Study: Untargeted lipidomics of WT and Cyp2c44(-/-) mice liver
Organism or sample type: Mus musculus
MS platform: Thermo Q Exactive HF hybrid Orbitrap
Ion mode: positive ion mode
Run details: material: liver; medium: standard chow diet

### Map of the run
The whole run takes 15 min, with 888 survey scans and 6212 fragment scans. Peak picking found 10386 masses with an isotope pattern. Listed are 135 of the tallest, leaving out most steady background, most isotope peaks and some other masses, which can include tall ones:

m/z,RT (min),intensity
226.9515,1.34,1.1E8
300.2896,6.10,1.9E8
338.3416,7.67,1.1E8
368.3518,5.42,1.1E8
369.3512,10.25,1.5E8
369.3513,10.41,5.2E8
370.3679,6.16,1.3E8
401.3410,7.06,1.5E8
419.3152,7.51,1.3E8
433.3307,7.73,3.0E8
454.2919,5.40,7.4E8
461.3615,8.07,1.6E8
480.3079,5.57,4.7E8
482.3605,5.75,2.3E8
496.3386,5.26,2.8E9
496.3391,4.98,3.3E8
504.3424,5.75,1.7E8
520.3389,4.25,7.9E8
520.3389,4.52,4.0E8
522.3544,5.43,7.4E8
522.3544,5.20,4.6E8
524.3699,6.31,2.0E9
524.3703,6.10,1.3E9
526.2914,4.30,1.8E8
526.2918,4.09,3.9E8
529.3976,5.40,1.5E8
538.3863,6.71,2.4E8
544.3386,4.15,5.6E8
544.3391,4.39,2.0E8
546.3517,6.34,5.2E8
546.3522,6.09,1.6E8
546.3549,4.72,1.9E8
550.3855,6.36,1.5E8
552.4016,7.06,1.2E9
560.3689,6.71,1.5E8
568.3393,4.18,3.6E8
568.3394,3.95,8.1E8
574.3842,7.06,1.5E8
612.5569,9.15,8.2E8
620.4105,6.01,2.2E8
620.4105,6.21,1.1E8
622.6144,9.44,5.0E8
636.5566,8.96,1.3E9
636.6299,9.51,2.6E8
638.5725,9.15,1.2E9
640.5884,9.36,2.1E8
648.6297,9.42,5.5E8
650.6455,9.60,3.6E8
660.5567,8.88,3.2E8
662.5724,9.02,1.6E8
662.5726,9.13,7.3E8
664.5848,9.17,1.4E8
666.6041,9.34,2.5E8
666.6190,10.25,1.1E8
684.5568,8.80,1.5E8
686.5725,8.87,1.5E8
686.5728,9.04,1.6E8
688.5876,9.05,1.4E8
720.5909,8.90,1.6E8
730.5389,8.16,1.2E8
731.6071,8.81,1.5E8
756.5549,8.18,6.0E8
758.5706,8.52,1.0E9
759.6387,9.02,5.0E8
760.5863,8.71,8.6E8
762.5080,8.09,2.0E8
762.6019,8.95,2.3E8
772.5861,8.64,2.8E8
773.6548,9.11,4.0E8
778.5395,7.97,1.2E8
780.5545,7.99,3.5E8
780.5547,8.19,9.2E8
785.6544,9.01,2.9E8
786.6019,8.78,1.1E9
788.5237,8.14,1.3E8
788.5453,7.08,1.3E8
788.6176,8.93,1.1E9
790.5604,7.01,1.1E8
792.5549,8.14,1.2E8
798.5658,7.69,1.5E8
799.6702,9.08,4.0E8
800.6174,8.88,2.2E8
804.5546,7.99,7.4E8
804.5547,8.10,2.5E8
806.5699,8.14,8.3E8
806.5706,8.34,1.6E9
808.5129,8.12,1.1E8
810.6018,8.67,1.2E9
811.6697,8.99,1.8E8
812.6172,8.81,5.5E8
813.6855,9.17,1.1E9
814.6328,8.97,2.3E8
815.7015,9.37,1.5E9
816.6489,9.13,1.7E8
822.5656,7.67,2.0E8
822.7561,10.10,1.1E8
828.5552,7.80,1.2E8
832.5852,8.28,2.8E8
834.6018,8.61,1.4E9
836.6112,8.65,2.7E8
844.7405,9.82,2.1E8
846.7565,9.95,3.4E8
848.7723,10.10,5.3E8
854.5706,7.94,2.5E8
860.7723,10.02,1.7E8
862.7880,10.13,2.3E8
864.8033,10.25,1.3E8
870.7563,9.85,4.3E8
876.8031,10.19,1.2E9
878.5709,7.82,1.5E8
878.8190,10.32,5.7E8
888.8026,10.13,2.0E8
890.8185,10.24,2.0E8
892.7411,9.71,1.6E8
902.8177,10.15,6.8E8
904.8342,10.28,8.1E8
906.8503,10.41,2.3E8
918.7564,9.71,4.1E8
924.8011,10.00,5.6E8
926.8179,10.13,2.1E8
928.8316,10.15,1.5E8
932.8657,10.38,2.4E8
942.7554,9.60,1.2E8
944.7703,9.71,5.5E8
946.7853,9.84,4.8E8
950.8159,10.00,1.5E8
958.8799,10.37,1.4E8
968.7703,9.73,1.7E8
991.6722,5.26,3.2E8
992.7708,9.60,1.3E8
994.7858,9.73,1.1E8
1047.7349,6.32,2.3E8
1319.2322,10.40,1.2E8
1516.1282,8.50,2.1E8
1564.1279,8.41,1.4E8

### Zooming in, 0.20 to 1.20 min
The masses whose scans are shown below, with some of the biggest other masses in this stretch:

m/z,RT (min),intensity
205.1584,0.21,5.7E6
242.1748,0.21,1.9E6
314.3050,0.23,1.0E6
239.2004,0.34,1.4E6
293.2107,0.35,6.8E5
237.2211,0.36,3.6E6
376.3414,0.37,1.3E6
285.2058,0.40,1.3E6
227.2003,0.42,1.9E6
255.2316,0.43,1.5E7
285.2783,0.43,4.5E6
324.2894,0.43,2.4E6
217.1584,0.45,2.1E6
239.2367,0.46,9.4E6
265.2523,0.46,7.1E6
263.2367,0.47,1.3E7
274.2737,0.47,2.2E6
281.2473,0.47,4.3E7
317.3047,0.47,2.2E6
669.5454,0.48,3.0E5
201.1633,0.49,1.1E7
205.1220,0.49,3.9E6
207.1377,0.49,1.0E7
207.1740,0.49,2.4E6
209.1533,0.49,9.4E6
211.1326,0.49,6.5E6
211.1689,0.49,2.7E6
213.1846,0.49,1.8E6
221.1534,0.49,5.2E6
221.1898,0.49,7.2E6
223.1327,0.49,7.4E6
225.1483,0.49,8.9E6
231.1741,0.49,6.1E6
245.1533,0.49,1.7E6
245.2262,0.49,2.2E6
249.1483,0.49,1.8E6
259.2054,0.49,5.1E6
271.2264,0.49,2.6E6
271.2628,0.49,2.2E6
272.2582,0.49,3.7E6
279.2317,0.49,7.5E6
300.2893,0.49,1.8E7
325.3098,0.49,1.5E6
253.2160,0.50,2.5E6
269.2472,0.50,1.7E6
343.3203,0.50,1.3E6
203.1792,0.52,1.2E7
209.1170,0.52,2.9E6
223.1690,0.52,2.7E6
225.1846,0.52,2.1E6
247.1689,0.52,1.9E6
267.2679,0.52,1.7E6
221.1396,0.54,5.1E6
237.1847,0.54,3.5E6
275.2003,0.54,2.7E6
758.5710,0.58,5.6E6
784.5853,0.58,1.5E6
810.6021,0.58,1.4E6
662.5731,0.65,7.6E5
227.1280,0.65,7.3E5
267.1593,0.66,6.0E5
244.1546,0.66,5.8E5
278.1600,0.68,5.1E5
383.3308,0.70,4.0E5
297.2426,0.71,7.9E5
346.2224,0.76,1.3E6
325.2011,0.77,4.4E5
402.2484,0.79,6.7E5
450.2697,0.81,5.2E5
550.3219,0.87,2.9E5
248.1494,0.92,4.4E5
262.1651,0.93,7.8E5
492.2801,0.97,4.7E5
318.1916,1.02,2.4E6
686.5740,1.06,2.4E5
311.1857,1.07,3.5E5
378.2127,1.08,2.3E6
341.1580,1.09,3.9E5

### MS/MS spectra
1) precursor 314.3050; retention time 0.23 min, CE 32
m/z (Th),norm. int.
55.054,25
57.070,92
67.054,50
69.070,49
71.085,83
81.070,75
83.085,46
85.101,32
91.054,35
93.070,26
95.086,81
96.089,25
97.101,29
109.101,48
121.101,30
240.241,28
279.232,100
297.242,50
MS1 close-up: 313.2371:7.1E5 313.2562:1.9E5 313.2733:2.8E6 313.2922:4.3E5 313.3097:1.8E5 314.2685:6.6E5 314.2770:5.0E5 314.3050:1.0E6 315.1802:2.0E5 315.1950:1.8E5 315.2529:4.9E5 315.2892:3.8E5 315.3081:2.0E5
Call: Ion formula probably C19H40NO2+. (p = 0.78) The spectrum may be mixed.
Peak assignments: 109.101 C8H13+; 97.101 C7H13+; 95.086 C7H11+; 93.070 C7H9+; 91.054 C7H7+; 85.101 C6H13+; 83.085 C6H11+; 81.070 C6H9+; 71.085 C5H11+; 69.070 C5H9+; 67.054 C5H7+; 57.070 C4H9+; 55.054 C4H7+

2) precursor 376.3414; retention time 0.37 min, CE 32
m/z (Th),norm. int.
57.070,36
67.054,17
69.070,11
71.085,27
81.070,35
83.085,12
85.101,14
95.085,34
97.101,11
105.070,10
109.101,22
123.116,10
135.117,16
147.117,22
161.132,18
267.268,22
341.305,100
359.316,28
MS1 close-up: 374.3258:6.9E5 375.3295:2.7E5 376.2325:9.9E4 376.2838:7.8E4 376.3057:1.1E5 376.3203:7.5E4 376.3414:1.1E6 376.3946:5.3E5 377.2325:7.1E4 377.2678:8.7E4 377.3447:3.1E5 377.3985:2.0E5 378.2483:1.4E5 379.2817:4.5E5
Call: Likely the lipid MG 18:0 (C21H42O4, [M+NH4]+). (p = 0.80).
Peak assignments: 359.316 C21H43O4+; 341.305 C21H41O3+; 267.268 C18H35O+; 161.132 C12H17+; 147.117 C11H15+; 135.117 C10H15+; 109.101 C8H13+; 105.070 C8H9+; 97.101 C7H13+; 95.085 C7H11+; 85.101 C6H13+; 83.085 C6H11+; 81.070 C6H9+; 71.085 C5H11+; 69.070 C5H9+; 67.054 C5H7+; 57.070 C4H9+

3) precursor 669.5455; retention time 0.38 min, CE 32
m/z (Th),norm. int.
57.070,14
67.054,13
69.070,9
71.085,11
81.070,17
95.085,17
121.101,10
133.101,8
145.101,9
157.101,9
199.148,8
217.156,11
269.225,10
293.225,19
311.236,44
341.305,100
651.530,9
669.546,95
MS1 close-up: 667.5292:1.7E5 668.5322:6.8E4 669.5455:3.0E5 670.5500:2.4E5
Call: Likely formula C43H72O5 ([M+H]+, ion C43H73O5+). (p = 0.81).
Peak assignments: 669.546 C43H73O5+ (precursor); 651.530 C43H71O4+; 341.305 C21H41O3+; 311.236 C22H31O+; 293.225 C22H29+; 269.225 C20H29+; 199.148 C15H19+; 157.101 C12H13+; 145.101 C11H13+; 133.101 C10H13+; 95.085 C7H11+; 81.070 C6H9+; 71.085 C5H11+; 69.070 C5H9+; 67.054 C5H7+; 57.070 C4H9+

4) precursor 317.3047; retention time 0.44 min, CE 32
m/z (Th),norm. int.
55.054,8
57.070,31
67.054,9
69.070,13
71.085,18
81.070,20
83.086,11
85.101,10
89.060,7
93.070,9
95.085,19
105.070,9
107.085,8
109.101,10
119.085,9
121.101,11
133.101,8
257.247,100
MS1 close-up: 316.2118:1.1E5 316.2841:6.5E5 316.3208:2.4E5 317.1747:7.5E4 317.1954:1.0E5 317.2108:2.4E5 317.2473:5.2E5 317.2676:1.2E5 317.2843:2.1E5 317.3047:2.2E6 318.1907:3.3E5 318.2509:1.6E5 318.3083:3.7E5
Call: Ion formula probably C19H41O3+. This spectrum alone may not be enough to confirm it. (p = 0.71).
Peak assignments: 257.247 C16H33O2+; 109.101 C8H13+; 107.085 C8H11+; 95.085 C7H11+; 93.070 C7H9+; 85.101 C6H13+; 83.086 C6H11+; 81.070 C6H9+; 71.085 C5H11+; 69.070 C5H9+; 67.054 C5H7+; 57.070 C4H9+; 55.054 C4H7+

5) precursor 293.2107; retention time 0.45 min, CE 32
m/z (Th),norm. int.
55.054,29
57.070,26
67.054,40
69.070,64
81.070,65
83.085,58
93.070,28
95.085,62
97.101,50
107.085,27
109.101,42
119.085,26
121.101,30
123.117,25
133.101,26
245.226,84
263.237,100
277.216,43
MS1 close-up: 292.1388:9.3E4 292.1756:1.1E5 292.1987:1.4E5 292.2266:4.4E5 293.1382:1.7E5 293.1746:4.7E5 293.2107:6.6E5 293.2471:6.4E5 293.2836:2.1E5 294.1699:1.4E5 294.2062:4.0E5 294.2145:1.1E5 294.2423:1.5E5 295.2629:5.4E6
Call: The ion is C18H29O3+. (p = 0.95) The spectrum may be mixed.
Peak assignments: 133.101 C10H13+; 119.085 C9H11+; 109.101 C8H13+; 107.085 C8H11+; 97.101 C7H13+; 95.085 C7H11+; 93.070 C7H9+; 83.085 C6H11+; 81.070 C6H9+; 69.070 C5H9+; 67.054 C5H7+; 57.070 C4H9+; 55.054 C4H7+

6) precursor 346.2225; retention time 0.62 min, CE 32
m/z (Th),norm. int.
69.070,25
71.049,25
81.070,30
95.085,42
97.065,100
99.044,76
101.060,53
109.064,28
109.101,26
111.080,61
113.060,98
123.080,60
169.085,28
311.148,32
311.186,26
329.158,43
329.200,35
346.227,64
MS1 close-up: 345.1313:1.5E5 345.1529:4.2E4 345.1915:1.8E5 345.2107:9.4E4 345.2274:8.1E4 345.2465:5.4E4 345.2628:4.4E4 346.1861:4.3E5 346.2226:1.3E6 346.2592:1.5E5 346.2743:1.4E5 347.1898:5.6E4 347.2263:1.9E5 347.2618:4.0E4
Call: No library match. Formula candidates: C17H32NO6+, score 0.89. If C17H32NO6+: assigned ions: 311.186 C17H27O5+, 169.085 C9H13O3+, 113.060 C6H9O2+, 111.080 C7H11O+, 109.101 C8H13+, 109.064 C7H9O+, 101.060 C5H9O2+, 99.044 C5H7O2+, 97.065 C6H9O+, 95.085 C7H11+, 81.070 C6H9+, 71.049 C4H7O+, 69.070 C5H9+. Neutral losses: H2O + NH3 to 311.186.

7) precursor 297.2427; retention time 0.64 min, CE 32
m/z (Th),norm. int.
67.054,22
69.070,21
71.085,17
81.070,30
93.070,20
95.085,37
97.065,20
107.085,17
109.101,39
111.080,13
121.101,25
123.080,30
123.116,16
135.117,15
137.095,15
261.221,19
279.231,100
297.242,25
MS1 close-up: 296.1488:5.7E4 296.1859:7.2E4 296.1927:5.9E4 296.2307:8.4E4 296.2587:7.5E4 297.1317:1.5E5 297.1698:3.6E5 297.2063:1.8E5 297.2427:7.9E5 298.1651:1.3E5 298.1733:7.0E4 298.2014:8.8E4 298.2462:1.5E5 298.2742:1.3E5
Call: The ion is C18H33O3+. (p = 1.00).
Peak assignments: 297.242 C18H33O3+ (precursor); 279.231 C18H31O2+; 261.221 C18H29O+; 137.095 C9H13O+; 135.117 C10H15+; 111.080 C7H11O+; 109.101 C8H13+; 107.085 C8H11+; 97.065 C6H9O+; 95.085 C7H11+; 93.070 C7H9+; 81.070 C6H9+; 71.085 C5H11+; 69.070 C5H9+; 67.054 C5H7+

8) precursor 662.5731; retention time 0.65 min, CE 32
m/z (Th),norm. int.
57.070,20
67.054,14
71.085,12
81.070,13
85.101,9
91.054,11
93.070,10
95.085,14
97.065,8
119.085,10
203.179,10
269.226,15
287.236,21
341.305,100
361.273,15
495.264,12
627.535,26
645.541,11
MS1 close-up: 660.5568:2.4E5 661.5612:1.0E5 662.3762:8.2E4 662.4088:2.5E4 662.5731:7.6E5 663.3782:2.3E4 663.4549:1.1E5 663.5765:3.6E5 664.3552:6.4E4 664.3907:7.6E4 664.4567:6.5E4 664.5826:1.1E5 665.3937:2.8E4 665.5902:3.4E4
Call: Level 3: DG 18:0_20:4 | C41H72O5 | [M+NH4]+. Double-bond positions are not determined.
Peak assignments: 645.541 C41H73O5+; 627.535 C41H71O4+; 361.273 C23H37O3+; 341.305 C21H41O3+; 287.236 C20H31O+; 269.226 C20H29+; 203.179 C15H23+; 119.085 C9H11+; 97.065 C6H9O+; 95.085 C7H11+; 93.070 C7H9+; 91.054 C7H7+; 85.101 C6H13+; 81.070 C6H9+; 71.085 C5H11+; 67.054 C5H7+; 57.070 C4H9+

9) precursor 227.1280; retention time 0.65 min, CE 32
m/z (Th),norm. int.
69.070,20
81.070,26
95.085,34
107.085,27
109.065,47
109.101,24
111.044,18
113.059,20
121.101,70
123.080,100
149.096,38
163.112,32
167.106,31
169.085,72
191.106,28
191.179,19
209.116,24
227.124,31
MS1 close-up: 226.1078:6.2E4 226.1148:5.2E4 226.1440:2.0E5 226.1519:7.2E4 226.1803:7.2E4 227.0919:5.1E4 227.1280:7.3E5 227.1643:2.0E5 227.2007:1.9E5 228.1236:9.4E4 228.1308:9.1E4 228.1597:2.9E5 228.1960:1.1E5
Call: The ion is C12H19O4+. (p = 0.99).
Peak assignments: 209.116 C12H17O3+; 191.106 C12H15O2+; 169.085 C9H13O3+; 167.106 C10H15O2+; 163.112 C11H15O+; 149.096 C10H13O+; 113.059 C6H9O2+; 111.044 C6H7O2+; 109.101 C8H13+; 109.065 C7H9O+; 107.085 C8H11+; 95.085 C7H11+; 81.070 C6H9+; 69.070 C5H9+

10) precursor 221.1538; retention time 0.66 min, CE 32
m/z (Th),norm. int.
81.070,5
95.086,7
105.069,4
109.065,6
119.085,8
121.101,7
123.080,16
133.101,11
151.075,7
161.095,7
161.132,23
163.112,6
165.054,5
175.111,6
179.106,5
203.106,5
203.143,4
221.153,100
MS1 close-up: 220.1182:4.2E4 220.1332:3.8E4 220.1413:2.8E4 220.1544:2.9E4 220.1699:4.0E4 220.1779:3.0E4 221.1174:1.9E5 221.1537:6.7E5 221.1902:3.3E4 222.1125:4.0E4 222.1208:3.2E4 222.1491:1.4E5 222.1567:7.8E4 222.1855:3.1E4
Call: The ion is C14H21O2+. (p = 1.00).
Peak assignments: 221.153 C14H21O2+ (precursor); 203.143 C14H19O+; 179.106 C11H15O2+; 175.111 C12H15O+; 163.112 C11H15O+; 161.132 C12H17+; 161.095 C11H13O+; 151.075 C9H11O2+; 133.101 C10H13+; 119.085 C9H11+; 109.065 C7H9O+; 105.069 C8H9+; 95.086 C7H11+; 81.070 C6H9+

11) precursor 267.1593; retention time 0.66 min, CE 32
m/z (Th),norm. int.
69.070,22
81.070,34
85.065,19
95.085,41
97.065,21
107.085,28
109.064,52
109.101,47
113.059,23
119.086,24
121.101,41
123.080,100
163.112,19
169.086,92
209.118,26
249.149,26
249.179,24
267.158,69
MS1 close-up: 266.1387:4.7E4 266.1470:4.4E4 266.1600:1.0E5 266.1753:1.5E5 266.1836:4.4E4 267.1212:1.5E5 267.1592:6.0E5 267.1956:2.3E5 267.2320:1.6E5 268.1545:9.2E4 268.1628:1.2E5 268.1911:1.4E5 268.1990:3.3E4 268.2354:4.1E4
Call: The ion is C15H23O4+. (p = 1.00).
Peak assignments: 267.158 C15H23O4+ (precursor); 249.149 C15H21O3+; 209.118 C12H17O3+; 169.086 C9H13O3+; 163.112 C11H15O+; 119.086 C9H11+; 113.059 C6H9O2+; 109.101 C8H13+; 109.064 C7H9O+; 107.085 C8H11+; 97.065 C6H9O+; 95.085 C7H11+; 85.065 C5H9O+; 81.070 C6H9+; 69.070 C5H9+

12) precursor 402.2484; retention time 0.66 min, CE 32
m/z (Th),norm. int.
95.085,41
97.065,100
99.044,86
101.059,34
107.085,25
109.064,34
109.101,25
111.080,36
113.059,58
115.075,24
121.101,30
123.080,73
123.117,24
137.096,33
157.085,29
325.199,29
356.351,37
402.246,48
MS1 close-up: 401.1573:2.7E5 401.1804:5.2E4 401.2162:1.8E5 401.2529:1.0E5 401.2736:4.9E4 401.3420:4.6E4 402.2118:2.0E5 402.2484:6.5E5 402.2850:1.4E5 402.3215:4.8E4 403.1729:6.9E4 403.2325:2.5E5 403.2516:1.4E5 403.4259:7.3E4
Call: Ion formula probably C20H36NO7+. (p = 0.68).
Peak assignments: 402.246 C20H36NO7+ (precursor); 325.199 C18H29O5+; 157.085 C8H13O3+; 137.096 C9H13O+; 115.075 C6H11O2+; 113.059 C6H9O2+; 111.080 C7H11O+; 109.101 C8H13+; 109.064 C7H9O+; 107.085 C8H11+; 101.059 C5H9O2+; 99.044 C5H7O2+; 97.065 C6H9O+; 95.085 C7H11+

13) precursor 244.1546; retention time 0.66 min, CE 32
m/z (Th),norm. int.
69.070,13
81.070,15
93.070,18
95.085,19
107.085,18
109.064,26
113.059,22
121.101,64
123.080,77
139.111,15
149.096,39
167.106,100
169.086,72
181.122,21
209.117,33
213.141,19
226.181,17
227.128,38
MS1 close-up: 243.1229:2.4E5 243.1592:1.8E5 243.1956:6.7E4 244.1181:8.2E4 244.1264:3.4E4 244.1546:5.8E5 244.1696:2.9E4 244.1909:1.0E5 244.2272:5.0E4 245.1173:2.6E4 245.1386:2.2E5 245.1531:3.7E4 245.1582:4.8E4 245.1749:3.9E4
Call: The ion is C12H22NO4+. (p = 1.00).
Peak assignments: 227.128 C12H19O4+; 209.117 C12H17O3+; 181.122 C11H17O2+; 169.086 C9H13O3+; 167.106 C10H15O2+; 149.096 C10H13O+; 139.111 C9H15O+; 113.059 C6H9O2+; 109.064 C7H9O+; 107.085 C8H11+; 95.085 C7H11+; 93.070 C7H9+; 81.070 C6H9+; 69.070 C5H9+

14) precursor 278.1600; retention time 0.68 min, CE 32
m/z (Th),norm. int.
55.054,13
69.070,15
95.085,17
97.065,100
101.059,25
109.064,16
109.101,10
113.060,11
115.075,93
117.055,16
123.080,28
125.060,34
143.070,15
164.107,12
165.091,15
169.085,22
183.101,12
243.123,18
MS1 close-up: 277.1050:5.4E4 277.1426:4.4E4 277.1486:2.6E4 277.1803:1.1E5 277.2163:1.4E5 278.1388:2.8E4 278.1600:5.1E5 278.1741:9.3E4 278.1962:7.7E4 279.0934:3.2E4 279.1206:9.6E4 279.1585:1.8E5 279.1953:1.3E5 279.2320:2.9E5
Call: Likely formula C12H20O6 ([M+NH4]+, ion C12H24NO6+). (p = 0.92).
Peak assignments: 243.123 C12H19O5+; 183.101 C10H15O3+; 169.085 C9H13O3+; 165.091 C10H13O2+; 164.107 C10H14NO+; 143.070 C7H11O3+; 125.060 C7H9O2+; 117.055 C5H9O3+; 115.075 C6H11O2+; 113.060 C6H9O2+; 109.101 C8H13+; 109.064 C7H9O+; 101.059 C5H9O2+; 97.065 C6H9O+; 95.085 C7H11+; 69.070 C5H9+; 55.054 C4H7+

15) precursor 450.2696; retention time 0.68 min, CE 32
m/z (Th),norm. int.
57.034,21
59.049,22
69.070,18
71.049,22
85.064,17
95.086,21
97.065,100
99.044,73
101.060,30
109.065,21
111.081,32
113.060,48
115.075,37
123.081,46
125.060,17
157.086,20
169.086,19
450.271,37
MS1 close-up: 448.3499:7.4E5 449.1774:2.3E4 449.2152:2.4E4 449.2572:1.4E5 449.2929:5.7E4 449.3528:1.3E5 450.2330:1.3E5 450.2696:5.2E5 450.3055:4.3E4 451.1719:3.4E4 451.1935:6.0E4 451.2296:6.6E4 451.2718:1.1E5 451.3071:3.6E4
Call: Likely formula C21H36O9 ([M+NH4]+, ion C21H40NO9+). (p = 0.95).
Peak assignments: 450.271 C21H40NO9+ (precursor); 169.086 C9H13O3+; 157.086 C8H13O3+; 125.060 C7H9O2+; 115.075 C6H11O2+; 113.060 C6H9O2+; 111.081 C7H11O+; 109.065 C7H9O+; 101.060 C5H9O2+; 99.044 C5H7O2+; 97.065 C6H9O+; 95.086 C7H11+; 85.064 C5H9O+; 71.049 C4H7O+; 69.070 C5H9+; 59.049 C3H7O+; 57.034 C3H5O+

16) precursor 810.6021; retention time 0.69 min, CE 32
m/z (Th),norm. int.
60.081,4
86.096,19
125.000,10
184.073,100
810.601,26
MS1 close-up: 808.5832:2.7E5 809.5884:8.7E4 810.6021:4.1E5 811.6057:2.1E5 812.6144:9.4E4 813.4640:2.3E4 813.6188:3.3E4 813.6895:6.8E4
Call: phosphatidylcholine; PC 38:4; C46H84NO8P; [M+H]+.
Peak assignments: 810.601 C46H85NO8P+ (precursor); 184.073 C5H15NO4P+; 125.000 C2H6O4P+; 86.096 C5H12N+

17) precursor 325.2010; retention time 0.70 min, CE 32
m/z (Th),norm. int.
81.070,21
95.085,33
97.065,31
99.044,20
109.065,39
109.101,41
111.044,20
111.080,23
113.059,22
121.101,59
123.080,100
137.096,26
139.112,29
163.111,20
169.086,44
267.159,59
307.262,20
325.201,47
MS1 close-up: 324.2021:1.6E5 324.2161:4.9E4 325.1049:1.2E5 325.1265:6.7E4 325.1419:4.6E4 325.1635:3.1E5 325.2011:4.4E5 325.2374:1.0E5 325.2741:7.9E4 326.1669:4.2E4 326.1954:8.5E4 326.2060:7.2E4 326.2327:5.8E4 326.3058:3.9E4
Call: The ion is C18H29O5+. (p = 0.99).
Peak assignments: 325.201 C18H29O5+ (precursor); 267.159 C15H23O4+; 169.086 C9H13O3+; 163.111 C11H15O+; 139.112 C9H15O+; 137.096 C9H13O+; 113.059 C6H9O2+; 111.080 C7H11O+; 111.044 C6H7O2+; 109.101 C8H13+; 109.065 C7H9O+; 99.044 C5H7O2+; 97.065 C6H9O+; 95.085 C7H11+; 81.070 C6H9+

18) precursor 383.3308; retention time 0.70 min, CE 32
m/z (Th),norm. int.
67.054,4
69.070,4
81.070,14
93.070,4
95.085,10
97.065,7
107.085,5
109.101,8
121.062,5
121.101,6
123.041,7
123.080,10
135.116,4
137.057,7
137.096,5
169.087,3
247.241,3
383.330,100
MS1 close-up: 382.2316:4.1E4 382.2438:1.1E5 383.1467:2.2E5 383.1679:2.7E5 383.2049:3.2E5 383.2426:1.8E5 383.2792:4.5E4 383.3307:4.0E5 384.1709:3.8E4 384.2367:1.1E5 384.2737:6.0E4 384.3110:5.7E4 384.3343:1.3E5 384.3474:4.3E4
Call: Ion formula probably C27H43O+. (p = 0.84) The spectrum may be mixed.
Candidates, with the chance of each: alfacalcidol, C=C1C(=CC=C2CCCC3(C)C2CCC3C(C)CCCC(C)C)CC(O)CC1O as [M+H-H2O]+: 0.10; 7alpha,25-dihydroxycholesterol, CC(CCCC(C)(C)O)C1CCC2C3C(O)C=C4CC(O)CCC4(C)C3CCC12C as [M+H-2H2O]+: 0.07; Cholest-4,6-Dien-3-One, CC(C)CCCC(C)C1CCC2C3C=CC4=CC(=O)CCC4(C)C3CCC12C as [M+H]+: 0.06; CC(C)CCCC(C)C1CCC2C3C=CC4=CC(O)=CCC4(C)C3CCC12C as [M+H]+: 0.05; none of these: 0.72
Peak assignments: 383.330 C27H43O+ (precursor); 247.241 C18H31+; 137.096 C9H13O+; 135.116 C10H15+; 109.101 C8H13+; 107.085 C8H11+; 97.065 C6H9O+; 95.085 C7H11+; 93.070 C7H9+; 81.070 C6H9+; 69.070 C5H9+; 67.054 C5H7+

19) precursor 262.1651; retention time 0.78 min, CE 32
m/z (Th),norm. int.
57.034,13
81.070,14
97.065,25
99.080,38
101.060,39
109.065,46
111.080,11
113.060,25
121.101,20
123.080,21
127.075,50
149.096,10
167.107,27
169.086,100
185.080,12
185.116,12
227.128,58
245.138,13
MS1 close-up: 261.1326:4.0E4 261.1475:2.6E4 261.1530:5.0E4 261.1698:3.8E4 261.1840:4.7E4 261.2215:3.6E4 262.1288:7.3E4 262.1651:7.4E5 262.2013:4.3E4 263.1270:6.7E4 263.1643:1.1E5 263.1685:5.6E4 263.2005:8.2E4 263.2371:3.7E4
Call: The ion is C12H24NO5+. (p = 1.00).
Peak assignments: 245.138 C12H21O5+; 227.128 C12H19O4+; 185.116 C10H17O3+; 185.080 C9H13O4+; 169.086 C9H13O3+; 167.107 C10H15O2+; 149.096 C10H13O+; 127.075 C7H11O2+; 113.060 C6H9O2+; 111.080 C7H11O+; 109.065 C7H9O+; 101.060 C5H9O2+; 99.080 C6H11O+; 97.065 C6H9O+; 81.070 C6H9+; 57.034 C3H5O+

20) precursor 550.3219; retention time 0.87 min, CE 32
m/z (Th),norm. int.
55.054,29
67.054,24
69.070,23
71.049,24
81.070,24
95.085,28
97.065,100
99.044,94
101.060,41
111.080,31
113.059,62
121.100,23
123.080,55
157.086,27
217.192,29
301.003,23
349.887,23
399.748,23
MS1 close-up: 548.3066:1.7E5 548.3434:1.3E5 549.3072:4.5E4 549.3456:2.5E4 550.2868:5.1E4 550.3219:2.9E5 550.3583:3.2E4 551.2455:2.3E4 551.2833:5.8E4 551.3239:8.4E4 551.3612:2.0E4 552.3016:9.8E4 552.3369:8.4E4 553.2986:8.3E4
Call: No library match. No confident formula. Small ions: 157.086 C8H13O3+, 99.044 C5H7O2+, 97.065 C6H9O+, 95.085 C7H11+, 81.070 C6H9+, 69.070 C5H9+, 67.054 C5H7+, 55.054 C4H7+.

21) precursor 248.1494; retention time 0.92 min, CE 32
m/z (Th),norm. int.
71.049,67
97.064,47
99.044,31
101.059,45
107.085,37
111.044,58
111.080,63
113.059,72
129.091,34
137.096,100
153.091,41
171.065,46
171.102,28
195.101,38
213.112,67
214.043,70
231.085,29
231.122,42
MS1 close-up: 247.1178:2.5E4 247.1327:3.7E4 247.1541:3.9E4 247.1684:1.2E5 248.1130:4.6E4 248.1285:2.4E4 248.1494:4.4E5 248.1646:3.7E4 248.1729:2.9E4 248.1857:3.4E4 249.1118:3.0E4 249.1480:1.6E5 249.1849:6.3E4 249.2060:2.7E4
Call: Likely formula C11H18O5 ([M+NH4]+, ion C11H22NO5+). (p = 0.93).
Peak assignments: 231.122 C11H19O5+; 213.112 C11H17O4+; 195.101 C11H15O3+; 171.102 C9H15O3+; 171.065 C8H11O4+; 153.091 C9H13O2+; 137.096 C9H13O+; 129.091 C7H13O2+; 113.059 C6H9O2+; 111.080 C7H11O+; 111.044 C6H7O2+; 107.085 C8H11+; 101.059 C5H9O2+; 99.044 C5H7O2+; 97.064 C6H9O+; 71.049 C4H7O+

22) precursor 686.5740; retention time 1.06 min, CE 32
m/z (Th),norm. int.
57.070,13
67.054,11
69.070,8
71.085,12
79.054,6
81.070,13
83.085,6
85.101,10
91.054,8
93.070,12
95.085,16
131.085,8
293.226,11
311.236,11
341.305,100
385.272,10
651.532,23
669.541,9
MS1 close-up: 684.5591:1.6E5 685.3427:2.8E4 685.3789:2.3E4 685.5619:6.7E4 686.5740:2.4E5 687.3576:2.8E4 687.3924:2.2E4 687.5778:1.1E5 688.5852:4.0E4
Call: diacylglycerol; DG 18:0_22:6; C43H72O5; [M+NH4]+. Chain lengths come from the fragments; sn-positions and double-bond positions are open.
Peak assignments: 669.541 C43H73O5+; 651.532 C43H71O4+; 385.272 C25H37O3+; 341.305 C21H41O3+; 311.236 C22H31O+; 293.226 C22H29+; 131.085 C10H11+; 95.085 C7H11+; 93.070 C7H9+; 91.054 C7H7+; 85.101 C6H13+; 83.085 C6H11+; 81.070 C6H9+; 79.054 C6H7+; 71.085 C5H11+; 69.070 C5H9+; 67.054 C5H7+; 57.070 C4H9+

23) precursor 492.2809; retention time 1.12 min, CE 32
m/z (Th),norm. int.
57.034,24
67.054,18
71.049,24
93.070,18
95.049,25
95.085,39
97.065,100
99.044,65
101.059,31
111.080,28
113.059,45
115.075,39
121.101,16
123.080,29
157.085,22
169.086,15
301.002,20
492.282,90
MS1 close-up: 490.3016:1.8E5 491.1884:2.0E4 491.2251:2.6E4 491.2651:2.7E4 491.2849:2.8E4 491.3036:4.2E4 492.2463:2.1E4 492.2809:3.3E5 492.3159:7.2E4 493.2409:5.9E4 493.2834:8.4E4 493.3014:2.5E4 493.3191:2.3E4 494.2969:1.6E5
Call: Ion formula probably C23H42NO10+. This scan alone may not settle the call. (p = 0.76).
Peak assignments: 492.282 C23H42NO10+ (precursor); 169.086 C9H13O3+; 157.085 C8H13O3+; 115.075 C6H11O2+; 113.059 C6H9O2+; 111.080 C7H11O+; 101.059 C5H9O2+; 99.044 C5H7O2+; 97.065 C6H9O+; 95.085 C7H11+; 95.049 C6H7O+; 93.070 C7H9+; 71.049 C4H7O+; 67.054 C5H7+; 57.034 C3H5O+

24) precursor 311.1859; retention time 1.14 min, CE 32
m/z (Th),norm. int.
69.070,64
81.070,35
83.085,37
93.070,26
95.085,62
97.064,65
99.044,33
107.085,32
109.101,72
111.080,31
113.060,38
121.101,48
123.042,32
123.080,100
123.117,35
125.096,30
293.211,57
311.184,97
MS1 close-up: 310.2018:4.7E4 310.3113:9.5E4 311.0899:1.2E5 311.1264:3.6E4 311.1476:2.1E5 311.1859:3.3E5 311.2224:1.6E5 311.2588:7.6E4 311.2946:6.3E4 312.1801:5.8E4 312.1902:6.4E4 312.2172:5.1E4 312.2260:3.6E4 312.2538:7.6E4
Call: Ion formula probably C17H27O5+. (p = 0.84) The spectrum may be mixed.
Peak assignments: 311.184 C17H27O5+ (precursor); 125.096 C8H13O+; 113.060 C6H9O2+; 111.080 C7H11O+; 109.101 C8H13+; 107.085 C8H11+; 99.044 C5H7O2+; 97.064 C6H9O+; 95.085 C7H11+; 93.070 C7H9+; 83.085 C6H11+; 81.070 C6H9+; 69.070 C5H9+

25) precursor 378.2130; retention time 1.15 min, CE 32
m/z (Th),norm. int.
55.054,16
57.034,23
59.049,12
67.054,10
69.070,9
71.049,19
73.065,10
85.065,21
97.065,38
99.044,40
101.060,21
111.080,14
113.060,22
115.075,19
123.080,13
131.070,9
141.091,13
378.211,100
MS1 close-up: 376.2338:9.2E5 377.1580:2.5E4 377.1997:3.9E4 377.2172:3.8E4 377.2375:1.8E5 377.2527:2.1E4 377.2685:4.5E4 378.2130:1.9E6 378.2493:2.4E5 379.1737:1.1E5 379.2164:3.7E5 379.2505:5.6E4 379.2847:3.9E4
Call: Likely formula C17H28O8 ([M+NH4]+, ion C17H32NO8+). This scan alone may not settle the call. (p = 0.72).
Candidates for C17H28O8 [M+NH4]+, with the chance of each: C(OCC(COCC1CO1)(COCC1CO1)COCC1CO1)C1CO1: 0.16; none of these: 0.84
Peak assignments: 378.211 C17H32NO8+ (precursor); 141.091 C8H13O2+; 131.070 C6H11O3+; 115.075 C6H11O2+; 113.060 C6H9O2+; 111.080 C7H11O+; 101.060 C5H9O2+; 99.044 C5H7O2+; 97.065 C6H9O+; 85.065 C5H9O+; 73.065 C4H9O+; 71.049 C4H7O+; 69.070 C5H9+; 67.054 C5H7+; 59.049 C3H7O+; 57.034 C3H5O+; 55.054 C4H7+

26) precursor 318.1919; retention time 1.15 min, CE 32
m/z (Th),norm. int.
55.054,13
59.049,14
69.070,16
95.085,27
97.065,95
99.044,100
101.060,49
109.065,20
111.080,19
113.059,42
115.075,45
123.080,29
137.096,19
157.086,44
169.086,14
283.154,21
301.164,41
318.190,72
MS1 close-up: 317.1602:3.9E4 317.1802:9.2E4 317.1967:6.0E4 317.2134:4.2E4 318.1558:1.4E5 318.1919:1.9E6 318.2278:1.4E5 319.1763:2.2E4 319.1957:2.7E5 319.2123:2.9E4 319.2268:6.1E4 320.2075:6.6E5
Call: Likely formula C15H24O6 ([M+NH4]+, ion C15H28NO6+). (p = 0.86).
Peak assignments: 318.190 C15H28NO6+ (precursor); 301.164 C15H25O6+; 283.154 C15H23O5+; 169.086 C9H13O3+; 157.086 C8H13O3+; 137.096 C9H13O+; 115.075 C6H11O2+; 113.059 C6H9O2+; 111.080 C7H11O+; 109.065 C7H9O+; 101.060 C5H9O2+; 99.044 C5H7O2+; 97.065 C6H9O+; 95.085 C7H11+; 69.070 C5H9+; 59.049 C3H7O+; 55.054 C4H7+

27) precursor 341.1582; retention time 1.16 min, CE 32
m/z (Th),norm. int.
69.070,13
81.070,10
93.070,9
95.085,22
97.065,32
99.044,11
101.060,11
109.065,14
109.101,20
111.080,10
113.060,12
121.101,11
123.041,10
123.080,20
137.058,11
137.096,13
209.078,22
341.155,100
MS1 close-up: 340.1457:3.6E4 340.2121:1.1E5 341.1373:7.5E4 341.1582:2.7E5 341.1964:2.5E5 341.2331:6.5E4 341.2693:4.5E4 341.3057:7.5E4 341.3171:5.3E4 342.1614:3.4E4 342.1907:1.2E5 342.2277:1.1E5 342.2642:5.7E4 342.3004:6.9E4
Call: Likely formula C15H26O7 ([M+Na]+, ion C15H26NaO7+). This scan alone may not settle the call. (p = 0.72) The spectrum may be mixed.
Peak assignments: 341.155 C15H26NaO7+ (precursor); 209.078 C9H14NaO4+; 137.096 C9H13O+; 137.058 C6H10NaO2+; 123.041 C5H8NaO2+; 113.060 C6H9O2+; 111.080 C7H11O+; 109.101 C8H13+; 109.065 C7H9O+; 101.060 C5H9O2+; 99.044 C5H7O2+; 97.065 C6H9O+; 95.085 C7H11+; 93.070 C7H9+; 81.070 C6H9+; 69.070 C5H9+

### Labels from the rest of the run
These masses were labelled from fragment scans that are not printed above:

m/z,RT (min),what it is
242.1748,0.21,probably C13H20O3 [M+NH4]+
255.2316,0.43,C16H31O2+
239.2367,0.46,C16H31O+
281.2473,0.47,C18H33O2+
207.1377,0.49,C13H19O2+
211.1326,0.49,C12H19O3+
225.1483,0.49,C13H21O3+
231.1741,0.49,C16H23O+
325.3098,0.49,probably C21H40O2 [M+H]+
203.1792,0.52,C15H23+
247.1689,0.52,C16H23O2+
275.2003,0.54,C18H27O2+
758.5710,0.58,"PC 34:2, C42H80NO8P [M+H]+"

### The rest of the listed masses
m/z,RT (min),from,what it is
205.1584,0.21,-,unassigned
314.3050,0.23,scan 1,tentatively C19H40NO2+ (the spectrum may be mixed)
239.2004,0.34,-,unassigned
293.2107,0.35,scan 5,C18H29O3+ (the spectrum may be mixed)
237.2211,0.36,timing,probably [M+H-H2O]+ of the molecule that gives 255.2316 (C16H30O2)
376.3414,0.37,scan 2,"likely MG 18:0, C21H42O4 [M+NH4]+"
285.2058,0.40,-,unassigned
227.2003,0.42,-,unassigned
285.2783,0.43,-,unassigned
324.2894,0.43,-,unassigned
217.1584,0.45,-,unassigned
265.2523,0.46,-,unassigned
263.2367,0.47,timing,probably [M+H-H2O]+ of the molecule that gives 281.2473 (C18H32O2)
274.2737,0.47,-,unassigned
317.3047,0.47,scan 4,tentatively C19H41O3+
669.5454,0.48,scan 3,probably C43H72O5 [M+H]+
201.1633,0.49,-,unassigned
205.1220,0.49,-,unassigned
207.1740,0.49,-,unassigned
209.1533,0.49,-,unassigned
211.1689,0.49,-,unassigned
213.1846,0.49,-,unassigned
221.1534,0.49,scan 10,C14H21O2+
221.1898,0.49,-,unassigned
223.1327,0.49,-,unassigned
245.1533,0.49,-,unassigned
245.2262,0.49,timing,probably [M+H-2H2O]+ of the molecule that gives 281.2473 (C18H32O2)
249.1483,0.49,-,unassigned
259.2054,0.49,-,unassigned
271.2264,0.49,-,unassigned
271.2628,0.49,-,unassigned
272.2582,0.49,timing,probably [M+NH4]+ of the molecule that gives 255.2316 (C16H30O2)
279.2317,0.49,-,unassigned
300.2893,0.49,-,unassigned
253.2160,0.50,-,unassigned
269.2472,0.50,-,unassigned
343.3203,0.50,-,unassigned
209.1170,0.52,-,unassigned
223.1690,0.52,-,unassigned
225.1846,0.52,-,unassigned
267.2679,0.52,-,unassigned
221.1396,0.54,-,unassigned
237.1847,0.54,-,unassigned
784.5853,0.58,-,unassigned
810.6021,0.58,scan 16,"PC 38:4, C46H84NO8P [M+H]+"
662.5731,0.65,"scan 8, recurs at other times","DG 18:0_20:4, C41H72O5 [M+NH4]+ (perhaps background, or a peak's tail)"
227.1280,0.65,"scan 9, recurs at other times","C12H19O4+ (perhaps background, or a peak's tail)"
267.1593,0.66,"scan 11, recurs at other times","C15H23O4+ (perhaps background, or a peak's tail)"
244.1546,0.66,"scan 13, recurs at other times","C12H22NO4+ (perhaps background, or a peak's tail)"
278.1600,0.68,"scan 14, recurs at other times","probably C12H20O6 [M+NH4]+ (perhaps background, or a peak's tail)"
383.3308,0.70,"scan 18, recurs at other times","tentatively C27H43O+ (the spectrum may be mixed) (perhaps background, or a peak's tail)"
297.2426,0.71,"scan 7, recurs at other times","C18H33O3+ (perhaps background, or a peak's tail)"
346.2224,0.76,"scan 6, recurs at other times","unassigned (perhaps background, or a peak's tail)"
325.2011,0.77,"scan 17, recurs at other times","C18H29O5+ (perhaps background, or a peak's tail)"
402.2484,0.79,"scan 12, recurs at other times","tentatively C20H36NO7+ (perhaps background, or a peak's tail)"
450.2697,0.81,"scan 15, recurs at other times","probably C21H36O9 [M+NH4]+ (perhaps background, or a peak's tail)"
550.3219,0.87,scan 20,unassigned
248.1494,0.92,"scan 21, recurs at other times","probably C11H18O5 [M+NH4]+ (perhaps background, or a peak's tail)"
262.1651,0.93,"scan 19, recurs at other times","C12H24NO5+ (perhaps background, or a peak's tail)"
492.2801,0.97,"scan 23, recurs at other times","tentatively C23H42NO10+ (perhaps background, or a peak's tail)"
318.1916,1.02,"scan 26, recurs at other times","probably C15H24O6 [M+NH4]+ (perhaps background, or a peak's tail)"
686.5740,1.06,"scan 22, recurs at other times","DG 18:0_22:6, C43H72O5 [M+NH4]+ (perhaps background, or a peak's tail)"
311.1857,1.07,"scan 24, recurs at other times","tentatively C17H27O5+ (the spectrum may be mixed) (perhaps background, or a peak's tail)"
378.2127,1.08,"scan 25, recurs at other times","probably C17H28O8 [M+NH4]+ (perhaps background, or a peak's tail)"
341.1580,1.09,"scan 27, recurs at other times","probably C15H26O7 [M+Na]+ (the spectrum may be mixed) (perhaps background, or a peak's tail)"

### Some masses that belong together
- At 0.43 min, 3 masses probably come from one molecule, C16H30O2: 255.2316 [M+H]+, 272.2582 [M+NH4]+ and 237.2211 [M+H-H2O]+.
- At 0.47 min, 3 masses probably come from one molecule, C18H32O2: 281.2473 [M+H]+, 263.2367 [M+H-H2O]+ and 245.2262 [M+H-2H2O]+.